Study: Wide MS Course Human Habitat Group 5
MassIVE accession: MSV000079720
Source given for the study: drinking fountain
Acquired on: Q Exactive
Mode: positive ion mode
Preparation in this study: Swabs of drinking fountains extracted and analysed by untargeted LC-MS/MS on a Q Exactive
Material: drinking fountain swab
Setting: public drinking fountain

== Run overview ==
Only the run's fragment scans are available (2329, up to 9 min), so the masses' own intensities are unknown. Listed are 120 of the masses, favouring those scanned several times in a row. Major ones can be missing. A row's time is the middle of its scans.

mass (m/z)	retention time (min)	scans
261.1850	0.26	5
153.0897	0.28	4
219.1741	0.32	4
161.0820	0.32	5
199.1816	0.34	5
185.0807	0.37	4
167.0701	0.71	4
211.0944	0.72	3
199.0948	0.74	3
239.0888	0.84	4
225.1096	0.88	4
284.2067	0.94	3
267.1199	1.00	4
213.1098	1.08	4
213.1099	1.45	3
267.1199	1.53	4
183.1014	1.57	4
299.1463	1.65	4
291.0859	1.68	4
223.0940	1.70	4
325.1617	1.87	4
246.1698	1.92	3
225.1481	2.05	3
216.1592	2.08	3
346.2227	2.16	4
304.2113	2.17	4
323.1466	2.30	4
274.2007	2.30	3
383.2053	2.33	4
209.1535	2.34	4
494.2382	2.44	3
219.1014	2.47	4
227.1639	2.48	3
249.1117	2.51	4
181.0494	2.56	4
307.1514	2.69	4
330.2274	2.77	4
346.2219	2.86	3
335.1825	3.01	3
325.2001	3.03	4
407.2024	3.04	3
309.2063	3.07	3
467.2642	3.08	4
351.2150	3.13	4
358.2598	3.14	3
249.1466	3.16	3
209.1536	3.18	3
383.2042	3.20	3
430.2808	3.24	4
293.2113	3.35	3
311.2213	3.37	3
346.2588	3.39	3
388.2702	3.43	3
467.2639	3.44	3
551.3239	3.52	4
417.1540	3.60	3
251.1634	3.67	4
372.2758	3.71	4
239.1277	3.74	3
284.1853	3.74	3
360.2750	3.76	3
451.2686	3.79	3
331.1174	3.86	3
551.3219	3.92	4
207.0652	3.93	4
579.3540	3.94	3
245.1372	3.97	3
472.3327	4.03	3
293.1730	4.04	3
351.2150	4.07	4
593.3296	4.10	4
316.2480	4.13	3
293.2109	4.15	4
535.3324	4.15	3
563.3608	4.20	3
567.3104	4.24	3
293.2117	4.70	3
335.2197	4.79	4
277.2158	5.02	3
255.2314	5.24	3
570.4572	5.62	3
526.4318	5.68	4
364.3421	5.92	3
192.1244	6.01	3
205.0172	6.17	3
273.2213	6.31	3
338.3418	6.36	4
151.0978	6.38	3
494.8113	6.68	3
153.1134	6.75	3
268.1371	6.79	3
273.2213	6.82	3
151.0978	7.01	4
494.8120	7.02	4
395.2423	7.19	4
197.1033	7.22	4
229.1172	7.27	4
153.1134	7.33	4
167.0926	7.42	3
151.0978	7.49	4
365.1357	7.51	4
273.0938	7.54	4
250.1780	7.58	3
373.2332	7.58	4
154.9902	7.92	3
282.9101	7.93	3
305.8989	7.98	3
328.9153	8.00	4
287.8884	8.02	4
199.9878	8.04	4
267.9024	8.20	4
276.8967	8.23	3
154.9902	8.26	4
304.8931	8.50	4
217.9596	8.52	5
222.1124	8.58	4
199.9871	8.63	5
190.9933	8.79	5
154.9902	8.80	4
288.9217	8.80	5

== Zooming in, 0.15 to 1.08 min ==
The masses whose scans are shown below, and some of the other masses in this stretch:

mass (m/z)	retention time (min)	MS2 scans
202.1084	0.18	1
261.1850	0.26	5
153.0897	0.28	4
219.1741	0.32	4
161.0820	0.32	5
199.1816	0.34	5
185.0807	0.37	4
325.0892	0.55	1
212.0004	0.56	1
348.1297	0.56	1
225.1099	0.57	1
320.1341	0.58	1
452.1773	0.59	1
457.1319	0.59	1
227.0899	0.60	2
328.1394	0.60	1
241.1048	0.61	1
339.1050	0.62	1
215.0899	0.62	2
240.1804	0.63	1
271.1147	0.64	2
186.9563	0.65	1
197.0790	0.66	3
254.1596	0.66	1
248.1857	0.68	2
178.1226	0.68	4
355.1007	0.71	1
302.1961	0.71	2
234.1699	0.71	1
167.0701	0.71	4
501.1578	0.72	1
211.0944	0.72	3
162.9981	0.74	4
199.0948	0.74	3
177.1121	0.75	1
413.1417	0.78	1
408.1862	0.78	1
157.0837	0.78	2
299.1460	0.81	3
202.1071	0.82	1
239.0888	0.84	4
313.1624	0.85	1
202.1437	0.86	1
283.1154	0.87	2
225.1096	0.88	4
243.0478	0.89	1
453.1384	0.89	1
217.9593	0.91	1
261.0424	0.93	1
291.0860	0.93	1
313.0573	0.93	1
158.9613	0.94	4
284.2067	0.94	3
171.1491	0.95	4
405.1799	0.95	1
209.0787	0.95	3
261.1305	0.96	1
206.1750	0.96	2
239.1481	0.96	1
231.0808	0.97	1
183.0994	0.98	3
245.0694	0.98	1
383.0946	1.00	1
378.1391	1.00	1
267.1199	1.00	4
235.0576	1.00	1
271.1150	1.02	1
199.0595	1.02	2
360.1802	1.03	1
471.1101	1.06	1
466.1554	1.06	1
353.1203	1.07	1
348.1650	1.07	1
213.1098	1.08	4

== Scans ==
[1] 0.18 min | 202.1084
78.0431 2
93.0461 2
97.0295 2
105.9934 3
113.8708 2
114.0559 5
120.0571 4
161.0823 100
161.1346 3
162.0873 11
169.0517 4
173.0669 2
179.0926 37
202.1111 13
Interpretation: The ion is C10H12N5+. This scan alone may not settle the call.
Peak assignments:
161.0823 C8H9N4+ (loss of C2H3N)
202.1111 C10H12N5+ (precursor)

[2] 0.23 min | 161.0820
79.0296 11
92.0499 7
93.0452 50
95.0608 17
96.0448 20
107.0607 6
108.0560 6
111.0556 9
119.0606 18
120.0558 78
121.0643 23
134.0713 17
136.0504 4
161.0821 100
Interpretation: The ion is C8H9N4+.
Peak assignments:
79.0296 C4H3N2+ (loss of C4H6N2)
92.0499 C6H6N+ (loss of C2H3N3)
93.0452 C5H5N2+ (loss of C3H4N2)
95.0608 C5H7N2+ (loss of C3H2N2)
107.0607 C6H7N2+ (loss of C2H2N2)
108.0560 C5H6N3+ (loss of C3H3N)
119.0606 C7H7N2+ (loss of CH2N2)
120.0558 C6H6N3+ (loss of C2H3N)
121.0643 C6H7N3+•
134.0713 C7H8N3+ (loss of HCN)
161.0821 C8H9N4+ (precursor)

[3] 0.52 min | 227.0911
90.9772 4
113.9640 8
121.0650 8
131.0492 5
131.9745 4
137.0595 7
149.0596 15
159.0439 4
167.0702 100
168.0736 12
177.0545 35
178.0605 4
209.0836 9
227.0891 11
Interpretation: Ion C11H15O5+, likely [M+H]+ of C11H14O5; structure open.
Peak assignments:
121.0650 C8H9O+
131.0492 C9H7O+
137.0595 C8H9O2+ (loss of C3H6O3)
149.0596 C9H9O2+ (loss of C2H6O3)
159.0439 C10H7O2+
167.0702 C9H11O3+ (loss of C2H4O2)
177.0545 C10H9O3+
227.0891 C11H15O5+ (precursor)

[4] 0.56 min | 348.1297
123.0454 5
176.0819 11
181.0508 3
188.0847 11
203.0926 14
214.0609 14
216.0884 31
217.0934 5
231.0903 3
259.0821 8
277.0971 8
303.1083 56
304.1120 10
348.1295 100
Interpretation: Kinetin Riboside, OCC1OC(n2cnc3c(NCc4ccco4)ncnc32)C(O)C1O or a close isomer (C15H17N5O5, [M+H]+).
Structure candidates for C15H17N5O5 [M+H]+, most likely first:
0.48 Kinetin Riboside, OCC1OC(n2cnc3c(NCc4ccco4)ncnc32)C(O)C1O
0.06 CC#Cc1nc(N)c2c(C(N)=O)cn(C3OC(CO)C(O)C3O)c2n1
0.46 other
Peak assignments:
176.0819 C9H10N3O+
214.0609 C11H8N3O2+
216.0884 C10H10N5O+
259.0821 C12H11N4O3+ (loss of C3H7NO2)
277.0971 C15H11N5O+•
303.1083 C14H15N4O4+ (loss of CH3NO)
348.1295 C15H18N5O5+ (precursor)

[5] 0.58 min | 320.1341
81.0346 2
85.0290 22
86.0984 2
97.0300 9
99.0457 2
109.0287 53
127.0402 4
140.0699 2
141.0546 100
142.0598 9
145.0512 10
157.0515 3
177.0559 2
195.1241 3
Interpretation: Ion C13H22NO8+, likely [M+NH4]+ of C13H18O8; structure open. This scan alone may not settle the call.
Peak assignments:
85.0290 C4H5O2+
109.0287 C6H5O2+
141.0546 C7H9O3+

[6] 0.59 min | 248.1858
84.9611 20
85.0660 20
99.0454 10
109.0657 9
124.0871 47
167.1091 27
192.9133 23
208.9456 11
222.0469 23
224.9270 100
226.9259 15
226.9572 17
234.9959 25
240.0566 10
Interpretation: Tentative composition C12H26NO4+. This scan alone may not settle the call. Much of the strong signal is not assigned to this ion.

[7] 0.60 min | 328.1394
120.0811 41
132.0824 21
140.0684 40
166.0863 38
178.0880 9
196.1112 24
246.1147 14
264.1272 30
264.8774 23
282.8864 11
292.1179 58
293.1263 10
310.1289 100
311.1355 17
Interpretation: Ion C15H22NO7+, likely [M+H]+ of C15H21NO7; structure open.
Structure candidates for C15H21NO7 [M+H]+, most likely first:
0.14 O=CC(NC(Cc1ccccc1)C(=O)O)C(O)C(O)C(O)CO
0.86 other
Peak assignments:
120.0811 C8H10N+
166.0863 C9H12NO2+
292.1179 C15H18NO5+ (loss of 2 H2O)
310.1289 C15H20NO6+ (loss of H2O)
311.1355 C15H21NO6+•

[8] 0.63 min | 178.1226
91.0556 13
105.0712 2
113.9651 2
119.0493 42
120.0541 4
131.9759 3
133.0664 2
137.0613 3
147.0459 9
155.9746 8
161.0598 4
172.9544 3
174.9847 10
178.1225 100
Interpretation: Tentative composition C11H16NO+.
Peak assignments:
119.0493 C8H7O+ (loss of C3H9N)
178.1225 C11H16NO+ (precursor)

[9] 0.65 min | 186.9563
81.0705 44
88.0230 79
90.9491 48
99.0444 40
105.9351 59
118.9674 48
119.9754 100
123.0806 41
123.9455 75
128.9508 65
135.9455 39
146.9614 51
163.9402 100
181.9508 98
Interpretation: Reads as inorganic or metal-containing ion. This scan alone may not settle the call.

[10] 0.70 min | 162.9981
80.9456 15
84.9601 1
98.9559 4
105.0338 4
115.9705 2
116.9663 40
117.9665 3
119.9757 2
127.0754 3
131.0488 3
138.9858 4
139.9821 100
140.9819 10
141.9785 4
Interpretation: Reads as inorganic or metal-containing ion.

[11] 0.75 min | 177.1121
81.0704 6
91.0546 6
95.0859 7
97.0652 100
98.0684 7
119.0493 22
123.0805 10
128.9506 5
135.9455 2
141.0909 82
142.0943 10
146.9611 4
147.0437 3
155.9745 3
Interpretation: Ion C8H17O4+, likely [M+H]+ of C8H16O4; structure open.
Structure candidates for C8H16O4 [M+H]+, most likely first:
0.18 CC(O)C1(O)CCC(O)OC1C (in silico)
0.04 2,3-Dihydropyrenophorolic acid, CC(O)CCC(O)CCC(=O)O
0.78 other
Peak assignments:
81.0704 C6H9+
91.0546 C7H7+
95.0859 C7H11+
97.0652 C6H9O+
141.0909 C8H13O2+ (loss of 2 H2O)

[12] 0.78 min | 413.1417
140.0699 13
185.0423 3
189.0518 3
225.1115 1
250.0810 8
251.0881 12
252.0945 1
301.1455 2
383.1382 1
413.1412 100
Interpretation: Ion C17H26NaO10+, likely [M+Na]+ of C17H26O10; structure open.

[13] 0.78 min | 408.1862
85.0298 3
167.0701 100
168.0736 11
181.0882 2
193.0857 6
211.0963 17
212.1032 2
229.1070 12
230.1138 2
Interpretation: Comes out with scan 12, and the two masses fit one molecule, C17H26O10, as [M+Na]+ there and [M+NH4]+ here. [M+NH4]+ of C17H26O10; a weak lead is COc1cc(CC(O)CO)cc(OC)c1OC1OC(CO)C(O)C(O)C1O or something close to it.
Peak assignments:
167.0701 C9H11O3+
193.0857 C11H13O3+
211.0963 C11H15O4+
229.1070 C11H17O5+

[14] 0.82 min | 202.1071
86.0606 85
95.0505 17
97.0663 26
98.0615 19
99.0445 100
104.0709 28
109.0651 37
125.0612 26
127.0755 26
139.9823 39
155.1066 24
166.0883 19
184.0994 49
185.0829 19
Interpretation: The ion is C9H16NO4+. This scan alone may not settle the call.

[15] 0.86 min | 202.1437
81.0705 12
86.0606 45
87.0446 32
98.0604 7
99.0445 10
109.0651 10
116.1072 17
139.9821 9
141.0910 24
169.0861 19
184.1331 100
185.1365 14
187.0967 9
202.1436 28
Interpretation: Ion C10H20NO3+, likely [M+H]+ of C10H19NO3; structure open.
Peak assignments:
81.0705 C6H9+
86.0606 C4H8NO+
87.0446 C4H7O2+
98.0604 C5H8NO+
99.0445 C5H7O2+
109.0651 C7H9O+
116.1072 C6H14NO+ (loss of C4H6O2)
141.0910 C8H13O2+ (loss of C2H7NO)
184.1331 C10H18NO2+ (loss of H2O)
202.1436 C10H20NO3+ (precursor)

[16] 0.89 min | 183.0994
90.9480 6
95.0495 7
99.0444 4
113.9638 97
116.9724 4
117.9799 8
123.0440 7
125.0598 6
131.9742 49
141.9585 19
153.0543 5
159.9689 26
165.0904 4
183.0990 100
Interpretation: Tentative composition C6H11N6O+. This scan alone may not settle the call. Much of the strong signal is not assigned to this ion.

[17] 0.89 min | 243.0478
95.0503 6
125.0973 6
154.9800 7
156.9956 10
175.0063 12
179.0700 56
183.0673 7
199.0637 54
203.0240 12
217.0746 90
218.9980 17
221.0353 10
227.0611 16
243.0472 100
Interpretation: Unknown.

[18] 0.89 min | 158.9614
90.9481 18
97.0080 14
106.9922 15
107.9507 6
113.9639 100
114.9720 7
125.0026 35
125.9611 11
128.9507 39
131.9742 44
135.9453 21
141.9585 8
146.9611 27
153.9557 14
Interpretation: Reads as salt cluster ion.

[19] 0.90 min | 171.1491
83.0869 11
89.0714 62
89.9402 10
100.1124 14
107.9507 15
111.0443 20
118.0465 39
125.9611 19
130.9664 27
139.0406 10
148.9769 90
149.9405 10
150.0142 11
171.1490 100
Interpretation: Tentative composition C9H19N2O+. Much of the strong signal is not assigned to this ion.

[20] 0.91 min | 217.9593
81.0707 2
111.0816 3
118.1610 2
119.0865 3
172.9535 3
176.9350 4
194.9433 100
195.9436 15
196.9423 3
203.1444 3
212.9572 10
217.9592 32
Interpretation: Reads as inorganic or metal-containing ion.

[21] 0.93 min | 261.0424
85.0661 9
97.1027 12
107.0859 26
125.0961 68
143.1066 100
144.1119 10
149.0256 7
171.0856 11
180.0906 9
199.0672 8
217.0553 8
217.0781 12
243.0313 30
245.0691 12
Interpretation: Losses from the precursor: H2O to 243.0313. Fragments with one fitting formula: 107.0859 C8H11+.

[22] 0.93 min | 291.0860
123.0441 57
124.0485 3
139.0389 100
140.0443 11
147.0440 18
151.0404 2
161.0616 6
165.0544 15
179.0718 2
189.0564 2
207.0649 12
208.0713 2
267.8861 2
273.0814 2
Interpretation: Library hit: epicatechin; C15H14O6; [M+H]+; Oc1cc(O)c2c(c1)OC(c1ccc(O)c(O)c1)C(O)C2. The isomer 3`,4,4`,5,7-Pentahydroxyflavan (Oc1cc(O)c2c(c1)OC(c1ccc(O)c(O)c1)CC2O) fits about as well. Belongs to Phenylpropanoids and polyketides / Flavonoids.
Peak assignments:
123.0441 C7H7O2+
139.0389 C7H7O3+
147.0440 C9H7O2+
165.0544 C9H9O3+
207.0649 C11H11O4+ (loss of C4H4O2)

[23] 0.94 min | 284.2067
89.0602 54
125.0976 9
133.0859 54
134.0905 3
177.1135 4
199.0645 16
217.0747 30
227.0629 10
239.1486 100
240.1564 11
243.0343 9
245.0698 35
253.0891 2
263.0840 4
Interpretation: Ion C12H30NO6+, likely [M+NH4]+ of C12H26O6; structure open. This scan alone may not settle the call.
Structure candidates for C12H26O6 [M+NH4]+, most likely first:
0.25 3,6,9,12,15-Pentaoxaheptadecan-1-ol, CCOCCOCCOCCOCCOCCO
0.75 other
Peak assignments:
89.0602 C4H9O2+
133.0859 C6H13O3+
239.1486 C10H23O6+ (loss of C2H7N)

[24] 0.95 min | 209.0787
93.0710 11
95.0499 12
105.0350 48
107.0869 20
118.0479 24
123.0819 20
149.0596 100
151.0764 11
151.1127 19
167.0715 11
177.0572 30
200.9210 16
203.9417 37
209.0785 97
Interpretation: Tentative composition C9H14NaO4+. Another ion of the same compound would help confirm this.

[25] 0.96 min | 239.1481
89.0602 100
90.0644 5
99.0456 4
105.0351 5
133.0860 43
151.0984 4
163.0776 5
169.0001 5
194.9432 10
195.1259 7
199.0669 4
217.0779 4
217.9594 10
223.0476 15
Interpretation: [M+H]+ of C10H22O6; a weak lead is pentaethylene glycol, OCCOCCOCCOCCOCCO or something close to it. Class: Organooxygen compounds.
Structure candidates for C10H22O6 [M+H]+, most likely first:
0.43 pentaethylene glycol, OCCOCCOCCOCCOCCO
0.57 other
Peak assignments:
89.0602 C4H9O2+
133.0860 C6H13O3+

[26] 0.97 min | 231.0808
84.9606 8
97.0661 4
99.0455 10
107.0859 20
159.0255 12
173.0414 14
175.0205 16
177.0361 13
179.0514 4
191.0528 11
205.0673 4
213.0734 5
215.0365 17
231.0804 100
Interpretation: Fragments with one fitting formula: 107.0859 C8H11+.

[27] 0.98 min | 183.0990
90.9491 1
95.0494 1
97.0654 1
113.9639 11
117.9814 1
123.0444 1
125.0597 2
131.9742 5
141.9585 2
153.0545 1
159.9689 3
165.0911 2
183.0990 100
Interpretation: Tentative composition C6H11N6O+. This scan alone may not settle the call.

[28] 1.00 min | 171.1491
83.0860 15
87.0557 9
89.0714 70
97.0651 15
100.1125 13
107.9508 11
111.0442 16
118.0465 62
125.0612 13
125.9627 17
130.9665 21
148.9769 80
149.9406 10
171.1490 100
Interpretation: Tentative composition C9H19N2O+. Much of the strong signal is not assigned to this ion.

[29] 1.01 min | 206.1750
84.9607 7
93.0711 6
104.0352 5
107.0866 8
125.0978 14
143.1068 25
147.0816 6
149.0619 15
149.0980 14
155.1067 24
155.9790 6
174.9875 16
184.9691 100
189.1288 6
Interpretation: Tentative composition C10H24NO3+. This scan alone may not settle the call. Much of the strong signal is not assigned to this ion.

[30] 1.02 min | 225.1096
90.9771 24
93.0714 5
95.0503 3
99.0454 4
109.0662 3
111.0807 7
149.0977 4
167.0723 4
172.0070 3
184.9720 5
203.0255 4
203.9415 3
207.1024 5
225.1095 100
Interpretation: Tentative composition C10H18NaO4+. This scan alone may not settle the call.

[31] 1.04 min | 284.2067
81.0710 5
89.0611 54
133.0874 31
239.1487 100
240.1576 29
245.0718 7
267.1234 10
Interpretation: The ion is C12H30NO6+. This scan alone may not settle the call.

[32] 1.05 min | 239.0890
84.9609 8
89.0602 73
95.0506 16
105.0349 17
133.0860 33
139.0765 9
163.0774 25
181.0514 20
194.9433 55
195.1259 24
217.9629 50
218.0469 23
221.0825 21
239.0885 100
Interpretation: Tentative composition C10H16NaO5+. This scan alone may not settle the call.

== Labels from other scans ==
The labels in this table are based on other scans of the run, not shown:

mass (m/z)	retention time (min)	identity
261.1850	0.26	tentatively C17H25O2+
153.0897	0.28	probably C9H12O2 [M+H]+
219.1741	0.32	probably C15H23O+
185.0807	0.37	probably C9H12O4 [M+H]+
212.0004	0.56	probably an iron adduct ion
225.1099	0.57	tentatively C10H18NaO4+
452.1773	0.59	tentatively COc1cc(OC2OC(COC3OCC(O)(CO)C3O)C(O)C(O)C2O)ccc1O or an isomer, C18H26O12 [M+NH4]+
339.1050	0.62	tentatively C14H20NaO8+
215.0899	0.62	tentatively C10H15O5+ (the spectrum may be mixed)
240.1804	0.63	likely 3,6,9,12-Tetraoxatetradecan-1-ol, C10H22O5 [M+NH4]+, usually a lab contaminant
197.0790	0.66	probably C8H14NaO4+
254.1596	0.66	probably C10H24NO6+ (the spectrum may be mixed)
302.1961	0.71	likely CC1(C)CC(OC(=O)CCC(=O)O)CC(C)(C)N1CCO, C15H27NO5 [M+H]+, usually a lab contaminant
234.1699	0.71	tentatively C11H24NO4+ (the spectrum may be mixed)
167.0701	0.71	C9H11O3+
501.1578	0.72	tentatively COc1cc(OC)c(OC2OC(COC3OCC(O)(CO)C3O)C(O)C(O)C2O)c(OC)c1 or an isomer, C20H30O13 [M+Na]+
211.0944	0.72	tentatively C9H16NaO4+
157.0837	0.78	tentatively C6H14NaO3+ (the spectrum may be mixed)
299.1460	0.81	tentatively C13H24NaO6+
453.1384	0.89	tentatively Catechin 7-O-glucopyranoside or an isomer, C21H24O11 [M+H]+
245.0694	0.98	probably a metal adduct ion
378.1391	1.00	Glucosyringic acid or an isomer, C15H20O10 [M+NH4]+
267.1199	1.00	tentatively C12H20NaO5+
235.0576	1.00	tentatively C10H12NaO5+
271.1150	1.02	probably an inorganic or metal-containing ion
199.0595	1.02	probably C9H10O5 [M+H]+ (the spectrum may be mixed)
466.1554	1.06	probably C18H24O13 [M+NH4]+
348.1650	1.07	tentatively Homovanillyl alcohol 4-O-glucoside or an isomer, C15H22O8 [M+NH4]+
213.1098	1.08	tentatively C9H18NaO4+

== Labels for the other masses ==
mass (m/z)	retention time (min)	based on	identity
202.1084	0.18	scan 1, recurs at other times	probably C10H12N5+ (perhaps background, or a peak's tail)
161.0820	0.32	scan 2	C8H9N4+
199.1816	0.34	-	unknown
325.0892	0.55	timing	probably [M+Na]+ of the molecule that gives 320.1341 (C13H18O8)
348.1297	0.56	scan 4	Kinetin Riboside or an isomer, C15H17N5O5 [M+H]+
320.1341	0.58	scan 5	probably C13H18O8 [M+NH4]+
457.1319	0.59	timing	probably [M+Na]+ of the molecule that gives 452.1773 (C18H26O12)
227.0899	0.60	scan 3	probably C11H14O5 [M+H]+
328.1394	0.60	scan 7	probably C15H21NO7 [M+H]+
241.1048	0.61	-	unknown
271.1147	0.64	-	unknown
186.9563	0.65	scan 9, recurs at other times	probably an inorganic or metal-containing ion (perhaps background, or a peak's tail)
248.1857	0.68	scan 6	tentatively C12H26NO4+ (the spectrum may be mixed)
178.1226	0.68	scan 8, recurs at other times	tentatively C11H16NO+ (perhaps background, or a peak's tail)
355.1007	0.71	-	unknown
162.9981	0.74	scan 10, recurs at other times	probably an inorganic or metal-containing ion (perhaps background, or a peak's tail)
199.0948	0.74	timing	probably [M+Na]+ of the molecule that gives 177.1121 (C8H16O4)
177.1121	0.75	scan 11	probably C8H16O4 [M+H]+
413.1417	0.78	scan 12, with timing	probably [M+Na]+ of the molecule that gives 408.1862 (tentatively COc1cc(CC(O)CO)cc(OC)c1OC1OC(CO)C(O)C(O)C1O or an isomer)
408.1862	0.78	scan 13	tentatively COc1cc(CC(O)CO)cc(OC)c1OC1OC(CO)C(O)C(O)C1O or an isomer, C17H26O10 [M+NH4]+
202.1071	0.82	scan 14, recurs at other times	probably C9H16NO4+ (perhaps background, or a peak's tail)
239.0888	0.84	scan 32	tentatively C10H16NaO5+
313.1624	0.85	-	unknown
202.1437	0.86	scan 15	probably C10H19NO3 [M+H]+
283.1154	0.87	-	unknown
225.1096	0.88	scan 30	tentatively C10H18NaO4+
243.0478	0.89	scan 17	unknown
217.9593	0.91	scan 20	probably an inorganic or metal-containing ion
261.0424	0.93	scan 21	unknown
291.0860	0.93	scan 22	putatively epicatechin or an isomer, C15H14O6 [M+H]+
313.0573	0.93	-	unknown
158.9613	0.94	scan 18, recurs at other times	probably a salt cluster ion (perhaps background, or a peak's tail)
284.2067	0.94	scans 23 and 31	probably C12H26O6 [M+NH4]+
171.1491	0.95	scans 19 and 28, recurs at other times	tentatively C9H19N2O+ (the spectrum may be mixed) (perhaps background, or a peak's tail)
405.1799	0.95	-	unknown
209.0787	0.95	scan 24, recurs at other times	tentatively C9H14NaO4+ (perhaps background, or a peak's tail)
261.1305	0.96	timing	probably [M+Na]+ of the molecule that gives 239.1481 (tentatively pentaethylene glycol or an isomer), usually a lab contaminant
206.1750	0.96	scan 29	tentatively C10H24NO3+ (the spectrum may be mixed)
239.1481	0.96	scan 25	tentatively pentaethylene glycol or an isomer, C10H22O6 [M+H]+, usually a lab contaminant
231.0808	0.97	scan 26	unknown
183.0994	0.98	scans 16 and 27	tentatively C6H11N6O+ (the spectrum may be mixed)
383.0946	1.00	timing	probably [M+Na]+ of the molecule that gives 378.1391 (Glucosyringic acid or an isomer)
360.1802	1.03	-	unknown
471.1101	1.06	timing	probably [M+Na]+ of the molecule that gives 466.1554 (C18H24O13)
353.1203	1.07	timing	probably [M+Na]+ of the molecule that gives 348.1650 (tentatively Homovanillyl alcohol 4-O-glucoside or an isomer)

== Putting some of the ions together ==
- At 0.58 min, 2 masses probably come from one molecule, C13H18O8: 320.1341 [M+NH4]+ and 325.0892 [M+Na]+.
- At 0.59 min, 2 masses probably come from one molecule, tentatively COc1cc(OC2OC(COC3OCC(O)(CO)C3O)C(O)C(O)C2O)ccc1O or an isomer (C18H26O12): 452.1773 [M+NH4]+ and 457.1319 [M+Na]+.
- At 0.75 min, 2 masses probably come from one molecule, C8H16O4: 177.1121 [M+H]+ and 199.0948 [M+Na]+.
- At 0.78 min, 2 masses probably come from one molecule, tentatively COc1cc(CC(O)CO)cc(OC)c1OC1OC(CO)C(O)C(O)C1O or an isomer (C17H26O10): 408.1862 [M+NH4]+ and 413.1417 [M+Na]+.
- At 0.96 min, 2 masses probably come from one molecule, tentatively pentaethylene glycol or an isomer (C10H22O6), usually a lab contaminant: 239.1481 [M+H]+ and 261.1305 [M+Na]+.
- At 1.00 min, 2 masses probably come from one molecule, Glucosyringic acid or an isomer (C15H20O10): 378.1391 [M+NH4]+ and 383.0946 [M+Na]+.
- At 1.06 min, 2 masses probably come from one molecule, C18H24O13: 466.1554 [M+NH4]+ and 471.1101 [M+Na]+.
- At 1.07 min, 2 masses probably come from one molecule, tentatively Homovanillyl alcohol 4-O-glucoside or an isomer (C15H22O8): 348.1650 [M+NH4]+ and 353.1203 [M+Na]+.